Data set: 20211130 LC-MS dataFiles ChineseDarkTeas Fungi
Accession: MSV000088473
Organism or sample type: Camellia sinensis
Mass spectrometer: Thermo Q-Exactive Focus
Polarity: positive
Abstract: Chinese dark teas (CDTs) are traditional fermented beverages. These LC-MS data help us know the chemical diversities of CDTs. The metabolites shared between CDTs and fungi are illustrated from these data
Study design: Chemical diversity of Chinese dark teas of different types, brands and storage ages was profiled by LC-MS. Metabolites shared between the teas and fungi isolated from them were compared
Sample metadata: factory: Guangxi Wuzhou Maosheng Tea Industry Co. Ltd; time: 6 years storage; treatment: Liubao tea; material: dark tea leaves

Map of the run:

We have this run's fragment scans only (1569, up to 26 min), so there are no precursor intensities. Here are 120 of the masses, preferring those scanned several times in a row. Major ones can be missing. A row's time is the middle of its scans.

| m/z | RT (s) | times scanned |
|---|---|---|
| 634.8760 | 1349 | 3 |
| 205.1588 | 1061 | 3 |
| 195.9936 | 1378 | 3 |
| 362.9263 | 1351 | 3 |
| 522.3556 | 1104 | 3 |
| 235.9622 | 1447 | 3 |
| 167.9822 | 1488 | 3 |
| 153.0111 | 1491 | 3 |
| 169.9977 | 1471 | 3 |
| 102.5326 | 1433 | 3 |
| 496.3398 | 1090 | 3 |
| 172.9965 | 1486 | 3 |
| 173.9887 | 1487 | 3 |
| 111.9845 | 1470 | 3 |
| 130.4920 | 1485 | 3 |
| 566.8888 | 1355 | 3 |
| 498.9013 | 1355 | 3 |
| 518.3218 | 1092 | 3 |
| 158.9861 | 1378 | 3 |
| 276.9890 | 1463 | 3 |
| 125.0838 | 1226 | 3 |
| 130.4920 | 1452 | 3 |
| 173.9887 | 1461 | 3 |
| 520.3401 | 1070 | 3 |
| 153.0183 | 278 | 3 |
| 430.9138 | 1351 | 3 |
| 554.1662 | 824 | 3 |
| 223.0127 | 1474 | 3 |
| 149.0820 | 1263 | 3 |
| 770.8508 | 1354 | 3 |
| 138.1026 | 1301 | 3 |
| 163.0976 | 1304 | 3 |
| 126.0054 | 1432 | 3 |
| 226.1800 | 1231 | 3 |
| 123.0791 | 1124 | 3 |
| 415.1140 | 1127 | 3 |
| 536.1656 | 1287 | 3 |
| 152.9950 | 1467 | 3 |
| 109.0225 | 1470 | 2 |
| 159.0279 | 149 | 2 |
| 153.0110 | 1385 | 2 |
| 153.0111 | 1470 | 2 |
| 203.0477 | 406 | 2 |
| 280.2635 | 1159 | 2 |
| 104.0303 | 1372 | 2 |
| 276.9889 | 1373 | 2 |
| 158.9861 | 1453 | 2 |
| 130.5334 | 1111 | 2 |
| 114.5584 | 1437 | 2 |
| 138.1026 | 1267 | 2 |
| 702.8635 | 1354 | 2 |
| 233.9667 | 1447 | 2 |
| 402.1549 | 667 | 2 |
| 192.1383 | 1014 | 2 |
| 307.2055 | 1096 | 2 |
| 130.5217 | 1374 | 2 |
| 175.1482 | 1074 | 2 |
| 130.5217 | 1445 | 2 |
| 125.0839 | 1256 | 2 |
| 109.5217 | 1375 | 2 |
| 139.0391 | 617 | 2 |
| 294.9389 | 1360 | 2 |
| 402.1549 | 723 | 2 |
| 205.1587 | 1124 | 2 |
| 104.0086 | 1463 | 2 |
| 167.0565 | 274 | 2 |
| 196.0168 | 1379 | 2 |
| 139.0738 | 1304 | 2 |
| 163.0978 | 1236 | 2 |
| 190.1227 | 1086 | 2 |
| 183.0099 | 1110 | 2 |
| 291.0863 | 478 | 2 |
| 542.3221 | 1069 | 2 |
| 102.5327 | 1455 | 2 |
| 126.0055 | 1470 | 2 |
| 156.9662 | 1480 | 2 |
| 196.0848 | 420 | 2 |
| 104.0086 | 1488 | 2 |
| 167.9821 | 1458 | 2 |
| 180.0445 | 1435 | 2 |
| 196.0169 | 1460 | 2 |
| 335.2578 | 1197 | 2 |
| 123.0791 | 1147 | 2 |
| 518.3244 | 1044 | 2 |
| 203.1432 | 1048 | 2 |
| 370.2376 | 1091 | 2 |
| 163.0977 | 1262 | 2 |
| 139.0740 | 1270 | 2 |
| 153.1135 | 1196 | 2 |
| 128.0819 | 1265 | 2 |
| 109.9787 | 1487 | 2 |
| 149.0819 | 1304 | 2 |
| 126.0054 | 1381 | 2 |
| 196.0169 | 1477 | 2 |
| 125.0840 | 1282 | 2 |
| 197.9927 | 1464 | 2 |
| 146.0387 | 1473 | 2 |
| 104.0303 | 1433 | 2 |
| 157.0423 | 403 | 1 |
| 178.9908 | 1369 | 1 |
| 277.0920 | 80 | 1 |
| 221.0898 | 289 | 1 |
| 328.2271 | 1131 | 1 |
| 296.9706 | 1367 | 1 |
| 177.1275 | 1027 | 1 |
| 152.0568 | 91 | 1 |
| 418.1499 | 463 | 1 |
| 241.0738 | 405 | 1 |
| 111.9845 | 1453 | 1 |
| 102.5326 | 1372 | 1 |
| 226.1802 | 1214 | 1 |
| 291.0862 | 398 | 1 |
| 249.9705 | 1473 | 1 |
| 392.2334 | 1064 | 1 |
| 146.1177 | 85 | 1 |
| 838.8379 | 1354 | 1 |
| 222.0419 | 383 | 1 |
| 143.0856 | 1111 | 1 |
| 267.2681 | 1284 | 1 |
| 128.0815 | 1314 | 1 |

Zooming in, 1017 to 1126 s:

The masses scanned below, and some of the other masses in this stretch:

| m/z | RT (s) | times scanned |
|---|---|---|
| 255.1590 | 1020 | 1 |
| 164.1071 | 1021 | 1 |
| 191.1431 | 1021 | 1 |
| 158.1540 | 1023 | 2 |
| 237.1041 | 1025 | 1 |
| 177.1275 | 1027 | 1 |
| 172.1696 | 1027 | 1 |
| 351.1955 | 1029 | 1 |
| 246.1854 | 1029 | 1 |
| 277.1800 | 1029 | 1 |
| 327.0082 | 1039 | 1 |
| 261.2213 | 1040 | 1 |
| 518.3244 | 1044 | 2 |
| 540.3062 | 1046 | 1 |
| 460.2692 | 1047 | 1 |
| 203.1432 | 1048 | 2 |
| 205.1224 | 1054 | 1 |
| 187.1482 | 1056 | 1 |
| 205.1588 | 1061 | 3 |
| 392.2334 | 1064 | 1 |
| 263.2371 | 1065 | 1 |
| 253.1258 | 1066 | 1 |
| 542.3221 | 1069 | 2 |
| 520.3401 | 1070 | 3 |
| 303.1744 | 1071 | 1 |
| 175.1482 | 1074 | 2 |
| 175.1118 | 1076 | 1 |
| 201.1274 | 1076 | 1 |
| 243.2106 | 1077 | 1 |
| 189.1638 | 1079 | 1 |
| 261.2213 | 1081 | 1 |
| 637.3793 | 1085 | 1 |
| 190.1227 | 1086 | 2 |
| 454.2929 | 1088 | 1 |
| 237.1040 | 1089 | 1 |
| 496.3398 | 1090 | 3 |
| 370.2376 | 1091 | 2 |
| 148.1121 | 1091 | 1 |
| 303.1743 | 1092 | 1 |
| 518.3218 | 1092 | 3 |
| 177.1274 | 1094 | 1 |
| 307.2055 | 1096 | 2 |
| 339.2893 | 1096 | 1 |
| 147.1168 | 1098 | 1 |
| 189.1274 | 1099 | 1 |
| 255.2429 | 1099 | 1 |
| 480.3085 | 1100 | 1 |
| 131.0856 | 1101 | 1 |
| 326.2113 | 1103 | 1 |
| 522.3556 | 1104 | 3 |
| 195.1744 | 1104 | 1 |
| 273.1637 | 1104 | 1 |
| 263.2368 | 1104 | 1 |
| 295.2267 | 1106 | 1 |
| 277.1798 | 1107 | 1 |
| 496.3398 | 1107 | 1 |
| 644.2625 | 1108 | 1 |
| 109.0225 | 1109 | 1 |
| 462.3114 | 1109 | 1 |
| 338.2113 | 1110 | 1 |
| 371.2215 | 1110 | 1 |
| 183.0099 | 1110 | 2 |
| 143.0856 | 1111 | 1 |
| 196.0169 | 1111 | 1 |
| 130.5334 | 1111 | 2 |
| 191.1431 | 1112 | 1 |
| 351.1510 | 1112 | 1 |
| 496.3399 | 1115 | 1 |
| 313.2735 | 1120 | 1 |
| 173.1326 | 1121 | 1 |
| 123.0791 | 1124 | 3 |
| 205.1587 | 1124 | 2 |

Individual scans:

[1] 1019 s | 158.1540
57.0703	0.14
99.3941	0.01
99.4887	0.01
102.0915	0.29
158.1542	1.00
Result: C9H20NO+; most likely C9H19NO as [M+H]+. No structure assigned. (p = 0.98).
Assigned peaks: m/z 158.1542 C9H20NO+ (precursor); m/z 102.0915 C5H12NO+; m/z 57.0703 C4H9+

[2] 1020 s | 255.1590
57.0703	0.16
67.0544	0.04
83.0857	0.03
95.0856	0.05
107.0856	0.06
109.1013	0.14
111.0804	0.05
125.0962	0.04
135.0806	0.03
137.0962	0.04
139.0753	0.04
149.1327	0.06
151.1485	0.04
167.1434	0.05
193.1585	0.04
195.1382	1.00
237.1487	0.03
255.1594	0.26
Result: The ion is C14H23O4+. (p = 0.99).
Assigned peaks: m/z 255.1594 C14H23O4+ (precursor); m/z 195.1382 C12H19O2+; m/z 167.1434 C11H19O+; m/z 149.1327 C11H17+; m/z 139.0753 C8H11O2+; m/z 111.0804 C7H11O+; m/z 109.1013 C8H13+; m/z 107.0856 C8H11+; m/z 95.0856 C7H11+; m/z 57.0703 C4H9+

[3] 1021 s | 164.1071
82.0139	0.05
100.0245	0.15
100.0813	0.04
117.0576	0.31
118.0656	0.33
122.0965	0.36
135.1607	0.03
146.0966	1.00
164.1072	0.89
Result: C10H14NO+; most likely C10H13NO as [M+H]+. No structure assigned. (p = 0.98).
Assigned peaks: m/z 164.1072 C10H14NO+ (precursor); m/z 146.0966 C10H12N+; m/z 122.0965 C8H12N+; m/z 118.0656 C8H8N+; m/z 117.0576 C8H7N+•

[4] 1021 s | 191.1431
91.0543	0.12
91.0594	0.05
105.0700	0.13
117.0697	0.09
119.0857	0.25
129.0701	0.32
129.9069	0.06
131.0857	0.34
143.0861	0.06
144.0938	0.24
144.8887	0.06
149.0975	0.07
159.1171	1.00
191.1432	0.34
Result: The ion is C13H19O+. (p = 1.00). Class: Benzene and substituted derivatives.
Assigned peaks: m/z 191.1432 C13H19O+ (precursor); m/z 159.1171 C12H15+; m/z 144.0938 C11H12+•; m/z 143.0861 C11H11+; m/z 131.0857 C10H11+; m/z 129.0701 C10H9+; m/z 119.0857 C9H11+; m/z 117.0697 C9H9+; m/z 105.0700 C8H9+; m/z 91.0543 C7H7+

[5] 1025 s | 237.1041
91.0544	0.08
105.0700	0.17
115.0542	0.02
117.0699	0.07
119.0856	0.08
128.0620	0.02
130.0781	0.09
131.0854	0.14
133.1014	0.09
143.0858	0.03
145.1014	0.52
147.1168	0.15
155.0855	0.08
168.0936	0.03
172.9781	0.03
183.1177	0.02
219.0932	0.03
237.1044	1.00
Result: Candidate ion formulas, none certain: C14H18ClO+, score 0.71. If C14H18ClO+: assigned product ions: 219.0932 C14H16Cl+, 183.1177 C14H15+, 155.0855 C12H11+, 147.1168 C11H15+, 145.1014 C11H13+, 143.0858 C11H11+, 133.1014 C10H13+, 131.0854 C10H11+, 119.0856 C9H11+, 117.0699 C9H9+, 115.0542 C9H7+, 105.0700 C8H9+, 91.0544 C7H7+.

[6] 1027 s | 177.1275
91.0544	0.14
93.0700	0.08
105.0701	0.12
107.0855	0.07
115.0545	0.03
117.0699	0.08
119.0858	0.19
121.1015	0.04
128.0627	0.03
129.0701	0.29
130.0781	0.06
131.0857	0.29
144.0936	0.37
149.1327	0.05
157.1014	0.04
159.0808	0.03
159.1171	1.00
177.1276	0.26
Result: C12H17O+; most likely C12H16O as [M+H]+. No structure assigned. (p = 0.72).
Assigned peaks: m/z 177.1276 C12H17O+ (precursor); m/z 159.1171 C12H15+; m/z 149.1327 C11H17+; m/z 144.0936 C11H12+•; m/z 131.0857 C10H11+; m/z 129.0701 C10H9+; m/z 119.0858 C9H11+; m/z 117.0699 C9H9+; m/z 107.0855 C8H11+; m/z 105.0701 C8H9+; m/z 93.0700 C7H9+; m/z 91.0544 C7H7+

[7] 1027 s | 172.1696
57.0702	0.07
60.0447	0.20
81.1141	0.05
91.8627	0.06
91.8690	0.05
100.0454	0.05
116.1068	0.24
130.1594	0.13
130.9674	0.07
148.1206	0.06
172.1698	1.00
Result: C10H22NO+; most likely C10H21NO as [M+H]+. No structure assigned. (p = 0.95).
Assigned peaks: m/z 172.1698 C10H22NO+ (precursor); m/z 130.1594 C8H20N+; m/z 116.1068 C6H14NO+; m/z 60.0447 C2H6NO+; m/z 57.0702 C4H9+

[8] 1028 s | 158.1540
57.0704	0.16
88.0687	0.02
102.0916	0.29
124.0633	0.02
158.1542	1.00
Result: C9H20NO+; most likely C9H19NO as [M+H]+. No structure assigned. (p = 0.94).
Structure candidates for C9H19NO [M+H]+, most likely first: N,N-dibutylformamide, CCCCN(C=O)CCCC (0.35); N-tert-butyl-2,2-dimethylpropanamide, CC(C)(C)NC(=O)C(C)(C)C (0.07); not listed (0.58)
Assigned peaks: m/z 158.1542 C9H20NO+ (precursor); m/z 102.0916 C5H12NO+; m/z 57.0704 C4H9+

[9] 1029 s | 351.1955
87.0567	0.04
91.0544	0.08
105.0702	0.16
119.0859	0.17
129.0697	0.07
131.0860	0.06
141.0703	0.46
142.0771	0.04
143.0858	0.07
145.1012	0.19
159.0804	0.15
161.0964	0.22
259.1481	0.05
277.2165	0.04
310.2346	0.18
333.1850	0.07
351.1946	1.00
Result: The ion is C23H27O3+. (p = 0.97).
Assigned peaks: m/z 351.1946 C23H27O3+ (precursor); m/z 333.1850 C23H25O2+; m/z 259.1481 C20H19+; m/z 161.0964 C11H13O+; m/z 159.0804 C11H11O+; m/z 145.1012 C11H13+; m/z 143.0858 C11H11+; m/z 141.0703 C11H9+; m/z 131.0860 C10H11+; m/z 129.0697 C10H9+; m/z 119.0859 C9H11+; m/z 105.0702 C8H9+; m/z 91.0544 C7H7+

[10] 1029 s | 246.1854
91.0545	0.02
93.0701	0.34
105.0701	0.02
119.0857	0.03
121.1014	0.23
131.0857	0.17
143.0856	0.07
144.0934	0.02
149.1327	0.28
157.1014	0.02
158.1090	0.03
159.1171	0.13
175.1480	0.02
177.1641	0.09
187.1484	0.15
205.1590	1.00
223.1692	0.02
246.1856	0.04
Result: The ion is C16H24NO+. (p = 0.93).
Assigned peaks: m/z 246.1856 C16H24NO+ (precursor); m/z 205.1590 C14H21O+; m/z 187.1484 C14H19+; m/z 177.1641 C13H21+; m/z 159.1171 C12H15+; m/z 149.1327 C11H17+; m/z 143.0856 C11H11+; m/z 131.0857 C10H11+; m/z 121.1014 C9H13+; m/z 93.0701 C7H9+

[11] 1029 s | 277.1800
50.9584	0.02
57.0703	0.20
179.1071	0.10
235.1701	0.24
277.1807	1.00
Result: [M+H]+ of C17H24O3; a weak lead is (2,6-ditert-butyl-4-formylphenyl) acetate, CC(=O)Oc1c(C(C)(C)C)cc(C=O)cc1C(C)(C)C or something close to it. (p = 0.51).
Structure candidates for C17H24O3 [M+H]+, most likely first: (2,6-ditert-butyl-4-formylphenyl) acetate, CC(=O)Oc1c(C(C)(C)C)cc(C=O)cc1C(C)(C)C (0.29); (2,4-ditert-butyl-6-formylphenyl) acetate, CC(=O)Oc1c(C=O)cc(C(C)(C)C)cc1C(C)(C)C (0.05); (3,6-ditert-butyl-2-formylphenyl) acetate, CC(=O)Oc1c(C(C)(C)C)ccc(C(C)(C)C)c1C=O (0.03); CC(=O)OC=C1C=C(C(C)(C)C)C(=O)C(C(C)(C)C)=C1 (0.03); not listed (0.60)
Assigned peaks: m/z 277.1807 C17H25O3+ (precursor); m/z 235.1701 C15H23O2+; m/z 179.1071 C11H15O2+; m/z 57.0703 C4H9+

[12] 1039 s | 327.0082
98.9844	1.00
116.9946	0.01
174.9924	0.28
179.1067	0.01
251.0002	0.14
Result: Tentative composition C9H19Cl3O4P+. (p = 0.80).
Structure candidates for C9H18Cl3O4P [M+H]+, most likely first: Tris(2-chloropropyl) phosphate, CC(Cl)COP(=O)(OCC(C)Cl)OCC(C)Cl (0.39); Tris(1-chloro-2-propyl)phosphate, CC(CCl)OP(=O)(OC(C)CCl)OC(C)CCl (0.17); bis(1-chloropropan-2-yl) 2-chloropropyl phosphate, CC(Cl)COP(=O)(OC(C)CCl)OC(C)CCl (0.06); 1-chloropropan-2-yl bis(2-chloropropyl) phosphate, CC(Cl)COP(=O)(OCC(C)Cl)OC(C)CCl (0.04); Tris(3-chloropropyl) phosphate, O=P(OCCCCl)(OCCCCl)OCCCCl (0.04); not listed (0.30)

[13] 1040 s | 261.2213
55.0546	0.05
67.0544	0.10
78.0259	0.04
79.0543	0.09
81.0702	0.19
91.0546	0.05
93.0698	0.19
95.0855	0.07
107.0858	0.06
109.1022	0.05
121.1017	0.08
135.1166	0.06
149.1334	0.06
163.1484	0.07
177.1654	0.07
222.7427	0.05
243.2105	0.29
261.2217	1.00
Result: A weak lead: FA 18:3, C18H30O2, [M+H-H2O]+. (p = 0.55).
Assigned peaks: m/z 261.2217 C18H29O+ (precursor); m/z 243.2105 C18H27+; m/z 163.1484 C12H19+; m/z 149.1334 C11H17+; m/z 135.1166 C10H15+; m/z 121.1017 C9H13+; m/z 109.1022 C8H13+; m/z 107.0858 C8H11+; m/z 95.0855 C7H11+; m/z 93.0698 C7H9+; m/z 91.0546 C7H7+; m/z 81.0702 C6H9+; m/z 79.0543 C6H7+; m/z 67.0544 C5H7+; m/z 55.0546 C4H7+

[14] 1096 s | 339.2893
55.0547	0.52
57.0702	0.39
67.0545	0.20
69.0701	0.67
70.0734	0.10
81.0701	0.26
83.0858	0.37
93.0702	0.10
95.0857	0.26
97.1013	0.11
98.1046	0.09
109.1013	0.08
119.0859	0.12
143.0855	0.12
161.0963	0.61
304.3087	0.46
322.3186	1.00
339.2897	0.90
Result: The ion is C21H39O3+. (p = 0.96).
Assigned peaks: m/z 339.2897 C21H39O3+ (precursor); m/z 161.0963 C11H13O+; m/z 143.0855 C11H11+; m/z 119.0859 C9H11+; m/z 109.1013 C8H13+; m/z 97.1013 C7H13+; m/z 95.0857 C7H11+; m/z 93.0702 C7H9+; m/z 83.0858 C6H11+; m/z 81.0701 C6H9+; m/z 69.0701 C5H9+; m/z 67.0545 C5H7+; m/z 57.0702 C4H9+; m/z 55.0547 C4H7+

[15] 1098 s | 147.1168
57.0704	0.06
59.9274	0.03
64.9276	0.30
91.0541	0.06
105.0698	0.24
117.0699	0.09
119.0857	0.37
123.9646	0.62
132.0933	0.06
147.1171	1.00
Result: The ion is C11H15+.

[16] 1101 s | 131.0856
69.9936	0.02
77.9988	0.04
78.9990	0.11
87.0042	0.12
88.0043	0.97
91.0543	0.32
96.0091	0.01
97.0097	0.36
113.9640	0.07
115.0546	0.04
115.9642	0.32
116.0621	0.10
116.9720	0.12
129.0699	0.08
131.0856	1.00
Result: Tentative composition C10H11+. Much of the strong signal is not assigned to this ion.

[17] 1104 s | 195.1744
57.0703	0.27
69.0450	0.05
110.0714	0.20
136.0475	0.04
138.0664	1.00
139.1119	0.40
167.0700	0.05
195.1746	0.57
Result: C13H23O+; most likely C13H22O as [M+H]+. No structure assigned.

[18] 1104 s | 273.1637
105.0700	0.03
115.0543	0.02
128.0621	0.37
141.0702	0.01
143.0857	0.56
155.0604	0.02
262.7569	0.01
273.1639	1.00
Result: The ion is C21H21+. This scan alone may not settle the call. (p = 0.94).
Assigned peaks: m/z 273.1639 C21H21+ (precursor); m/z 143.0857 C11H11+; m/z 128.0621 C10H8+•; m/z 105.0700 C8H9+

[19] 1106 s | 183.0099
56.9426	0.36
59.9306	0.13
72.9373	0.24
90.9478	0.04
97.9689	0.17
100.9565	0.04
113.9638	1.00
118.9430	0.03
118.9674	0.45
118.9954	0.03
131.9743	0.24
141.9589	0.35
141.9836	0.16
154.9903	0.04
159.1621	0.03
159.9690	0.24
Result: Likely inorganic or metal-containing ion. (p = 0.80)

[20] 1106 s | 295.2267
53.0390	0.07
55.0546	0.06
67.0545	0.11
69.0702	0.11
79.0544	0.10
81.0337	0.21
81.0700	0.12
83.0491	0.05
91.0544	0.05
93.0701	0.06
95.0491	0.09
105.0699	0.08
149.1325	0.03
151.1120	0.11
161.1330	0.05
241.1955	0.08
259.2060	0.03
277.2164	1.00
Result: A weak lead: FA 18:3;O, C18H30O3, [M+H]+. (p = 0.54).
Assigned peaks: m/z 277.2164 C18H29O2+; m/z 241.1955 C18H25+; m/z 161.1330 C12H17+; m/z 151.1120 C10H15O+; m/z 105.0699 C8H9+; m/z 95.0491 C6H7O+; m/z 93.0701 C7H9+; m/z 91.0544 C7H7+; m/z 83.0491 C5H7O+; m/z 81.0700 C6H9+; m/z 81.0337 C5H5O+; m/z 79.0544 C6H7+; m/z 69.0702 C5H9+; m/z 67.0545 C5H7+; m/z 55.0546 C4H7+; m/z 53.0390 C4H5+

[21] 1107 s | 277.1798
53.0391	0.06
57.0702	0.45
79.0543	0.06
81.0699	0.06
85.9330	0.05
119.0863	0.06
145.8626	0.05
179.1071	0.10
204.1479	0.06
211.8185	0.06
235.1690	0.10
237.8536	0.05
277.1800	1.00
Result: C17H25O3+; most likely C17H24O3 as [M+H]+. No structure assigned. (p = 0.81).
Assigned peaks: m/z 277.1800 C17H25O3+ (precursor); m/z 235.1690 C15H23O2+; m/z 179.1071 C11H15O2+; m/z 119.0863 C9H11+; m/z 81.0699 C6H9+; m/z 79.0543 C6H7+; m/z 57.0702 C4H9+; m/z 53.0391 C4H5+

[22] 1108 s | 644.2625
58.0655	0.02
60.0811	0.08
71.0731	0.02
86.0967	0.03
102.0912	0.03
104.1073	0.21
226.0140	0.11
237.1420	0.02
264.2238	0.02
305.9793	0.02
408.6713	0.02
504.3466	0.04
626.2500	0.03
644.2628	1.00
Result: Small ions: 104.1073 C5H14NO+, 102.0912 C5H12NO+, 86.0967 C5H12N+, 60.0811 C3H10N+, 58.0655 C3H8N+.

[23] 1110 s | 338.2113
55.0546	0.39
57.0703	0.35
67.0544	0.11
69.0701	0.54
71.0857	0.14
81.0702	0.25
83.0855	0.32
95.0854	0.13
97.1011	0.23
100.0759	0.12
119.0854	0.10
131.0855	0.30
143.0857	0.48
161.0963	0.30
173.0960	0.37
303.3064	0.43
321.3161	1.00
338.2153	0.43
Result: Small ions: 173.0960 C12H13O+, 143.0857 C11H11+, 131.0855 C10H11+, 119.0854 C9H11+, 100.0759 C5H10NO+, 97.1011 C7H13+, 95.0854 C7H11+, 83.0855 C6H11+, 81.0702 C6H9+, 71.0857 C5H11+, 69.0701 C5H9+, 67.0544 C5H7+, 57.0703 C4H9+, 55.0546 C4H7+.

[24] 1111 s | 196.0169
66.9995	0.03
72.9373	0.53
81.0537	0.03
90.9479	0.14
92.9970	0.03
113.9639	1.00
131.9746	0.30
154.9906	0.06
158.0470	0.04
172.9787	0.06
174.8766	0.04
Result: Likely inorganic or metal-containing ion. (p = 0.80)

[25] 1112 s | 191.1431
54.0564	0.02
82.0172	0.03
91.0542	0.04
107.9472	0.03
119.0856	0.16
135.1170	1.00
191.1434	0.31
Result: C13H19O+; most likely C13H18O as [M+H]+. No structure assigned. (p = 0.87).
Assigned peaks: m/z 191.1434 C13H19O+ (precursor); m/z 135.1170 C10H15+; m/z 119.0856 C9H11+

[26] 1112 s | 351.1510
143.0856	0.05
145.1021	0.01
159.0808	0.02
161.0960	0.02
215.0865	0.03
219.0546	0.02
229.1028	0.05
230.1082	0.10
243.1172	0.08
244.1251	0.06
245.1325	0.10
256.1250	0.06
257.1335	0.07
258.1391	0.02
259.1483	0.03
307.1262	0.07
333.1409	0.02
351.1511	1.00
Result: Neutral losses: H2O to 333.1409. Small ions: 161.0960 C11H13O+, 143.0856 C11H11+.

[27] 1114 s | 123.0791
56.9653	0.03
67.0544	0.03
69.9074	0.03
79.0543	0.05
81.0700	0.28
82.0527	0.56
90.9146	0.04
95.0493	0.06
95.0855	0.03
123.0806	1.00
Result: The ion is C8H11O+.

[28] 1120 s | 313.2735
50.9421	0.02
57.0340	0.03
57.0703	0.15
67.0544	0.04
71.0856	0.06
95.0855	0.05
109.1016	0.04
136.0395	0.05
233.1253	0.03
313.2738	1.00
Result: Probably MG 16:0, C19H38O4, as [M+H-H2O]+. (p = 0.74).
Assigned peaks: m/z 313.2738 C19H37O3+ (precursor); m/z 109.1016 C8H13+; m/z 95.0855 C7H11+; m/z 71.0856 C5H11+; m/z 67.0544 C5H7+; m/z 57.0703 C4H9+; m/z 57.0340 C3H5O+

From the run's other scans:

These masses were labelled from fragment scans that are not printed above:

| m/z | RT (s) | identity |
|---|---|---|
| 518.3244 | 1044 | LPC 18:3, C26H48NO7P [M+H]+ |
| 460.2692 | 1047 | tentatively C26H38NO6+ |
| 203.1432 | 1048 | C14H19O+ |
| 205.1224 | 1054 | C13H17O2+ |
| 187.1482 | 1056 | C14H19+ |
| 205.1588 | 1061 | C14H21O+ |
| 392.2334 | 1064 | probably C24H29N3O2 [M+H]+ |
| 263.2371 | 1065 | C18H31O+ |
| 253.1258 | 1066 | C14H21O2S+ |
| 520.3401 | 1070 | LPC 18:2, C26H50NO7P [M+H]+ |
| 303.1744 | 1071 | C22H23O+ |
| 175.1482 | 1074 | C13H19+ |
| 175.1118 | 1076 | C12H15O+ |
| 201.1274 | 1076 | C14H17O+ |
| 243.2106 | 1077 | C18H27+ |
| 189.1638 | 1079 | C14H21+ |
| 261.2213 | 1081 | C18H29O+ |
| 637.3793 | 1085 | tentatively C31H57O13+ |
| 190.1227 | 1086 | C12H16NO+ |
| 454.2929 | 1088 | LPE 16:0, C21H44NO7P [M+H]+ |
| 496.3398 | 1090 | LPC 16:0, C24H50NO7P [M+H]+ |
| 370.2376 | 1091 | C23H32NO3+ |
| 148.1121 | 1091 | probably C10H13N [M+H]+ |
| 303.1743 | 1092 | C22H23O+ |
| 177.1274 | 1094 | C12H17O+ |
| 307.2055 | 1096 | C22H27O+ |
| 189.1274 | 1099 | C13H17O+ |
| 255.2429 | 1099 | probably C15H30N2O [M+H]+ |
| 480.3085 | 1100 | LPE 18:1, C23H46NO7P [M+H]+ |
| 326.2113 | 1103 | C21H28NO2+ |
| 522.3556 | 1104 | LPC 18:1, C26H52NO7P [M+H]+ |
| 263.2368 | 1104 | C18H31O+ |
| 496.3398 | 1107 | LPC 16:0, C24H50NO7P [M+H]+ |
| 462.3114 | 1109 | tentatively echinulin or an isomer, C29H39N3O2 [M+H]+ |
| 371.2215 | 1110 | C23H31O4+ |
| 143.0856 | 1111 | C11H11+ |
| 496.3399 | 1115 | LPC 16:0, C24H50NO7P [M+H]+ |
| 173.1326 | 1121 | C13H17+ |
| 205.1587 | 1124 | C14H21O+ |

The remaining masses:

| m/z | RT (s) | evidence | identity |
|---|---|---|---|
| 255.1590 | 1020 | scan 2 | C14H23O4+ |
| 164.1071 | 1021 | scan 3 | probably C10H13NO [M+H]+ |
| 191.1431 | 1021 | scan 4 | C13H19O+ |
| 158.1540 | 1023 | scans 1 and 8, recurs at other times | probably C9H19NO [M+H]+ (perhaps background, or a peak's tail) |
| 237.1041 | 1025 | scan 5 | unknown |
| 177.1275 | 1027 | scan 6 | probably C12H16O [M+H]+ |
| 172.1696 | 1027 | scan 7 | probably C10H21NO [M+H]+ |
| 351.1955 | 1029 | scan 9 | C23H27O3+ |
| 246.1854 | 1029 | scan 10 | C16H24NO+ |
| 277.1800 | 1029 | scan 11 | tentatively (2,6-ditert-butyl-4-formylphenyl) acetate or an isomer, C17H24O3 [M+H]+, usually a lab contaminant |
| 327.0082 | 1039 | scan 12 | tentatively C9H19Cl3O4P+ |
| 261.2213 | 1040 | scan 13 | tentatively FA 18:3, C18H30O2 [M+H-H2O]+ |
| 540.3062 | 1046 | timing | probably [M+Na]+ of the molecule that gives 518.3244 (LPC 18:3) |
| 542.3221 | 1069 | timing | probably [M+Na]+ of the molecule that gives 520.3401 (LPC 18:2) |
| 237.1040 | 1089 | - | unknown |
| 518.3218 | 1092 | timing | probably [M+Na]+ of the molecule that gives 496.3398 (LPC 16:0) |
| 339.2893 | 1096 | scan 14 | C21H39O3+ |
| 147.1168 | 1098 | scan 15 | probably C11H15+ |
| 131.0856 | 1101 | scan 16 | tentatively C10H11+ (the spectrum may be mixed) |
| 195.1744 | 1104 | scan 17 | probably C13H22O [M+H]+ |
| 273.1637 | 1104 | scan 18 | probably C21H21+ |
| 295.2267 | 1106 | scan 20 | tentatively FA 18:3;O, C18H30O3 [M+H]+ |
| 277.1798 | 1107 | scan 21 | probably C17H24O3 [M+H]+ |
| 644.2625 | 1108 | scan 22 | unknown |
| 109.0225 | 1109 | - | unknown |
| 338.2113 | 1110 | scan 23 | unknown |
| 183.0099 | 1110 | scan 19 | probably an inorganic or metal-containing ion |
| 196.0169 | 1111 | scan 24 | probably an inorganic or metal-containing ion |
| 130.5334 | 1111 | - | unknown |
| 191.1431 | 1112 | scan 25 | probably C13H18O [M+H]+ |
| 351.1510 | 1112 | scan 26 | unknown |
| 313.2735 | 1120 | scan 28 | likely MG 16:0, C19H38O4 [M+H-H2O]+ |
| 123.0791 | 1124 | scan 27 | probably C8H11O+ |

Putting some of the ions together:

- At 1044 s, 2 masses probably come from one molecule, LPC 18:3 (C26H48NO7P): 518.3244 [M+H]+ and 540.3062 [M+Na]+.
- At 1070 s, 2 masses probably come from one molecule, LPC 18:2 (C26H50NO7P): 520.3401 [M+H]+ and 542.3221 [M+Na]+.
- At 1090 s, 2 masses probably come from one molecule, LPC 16:0 (C24H50NO7P): 496.3398 [M+H]+ and 518.3218 [M+Na]+.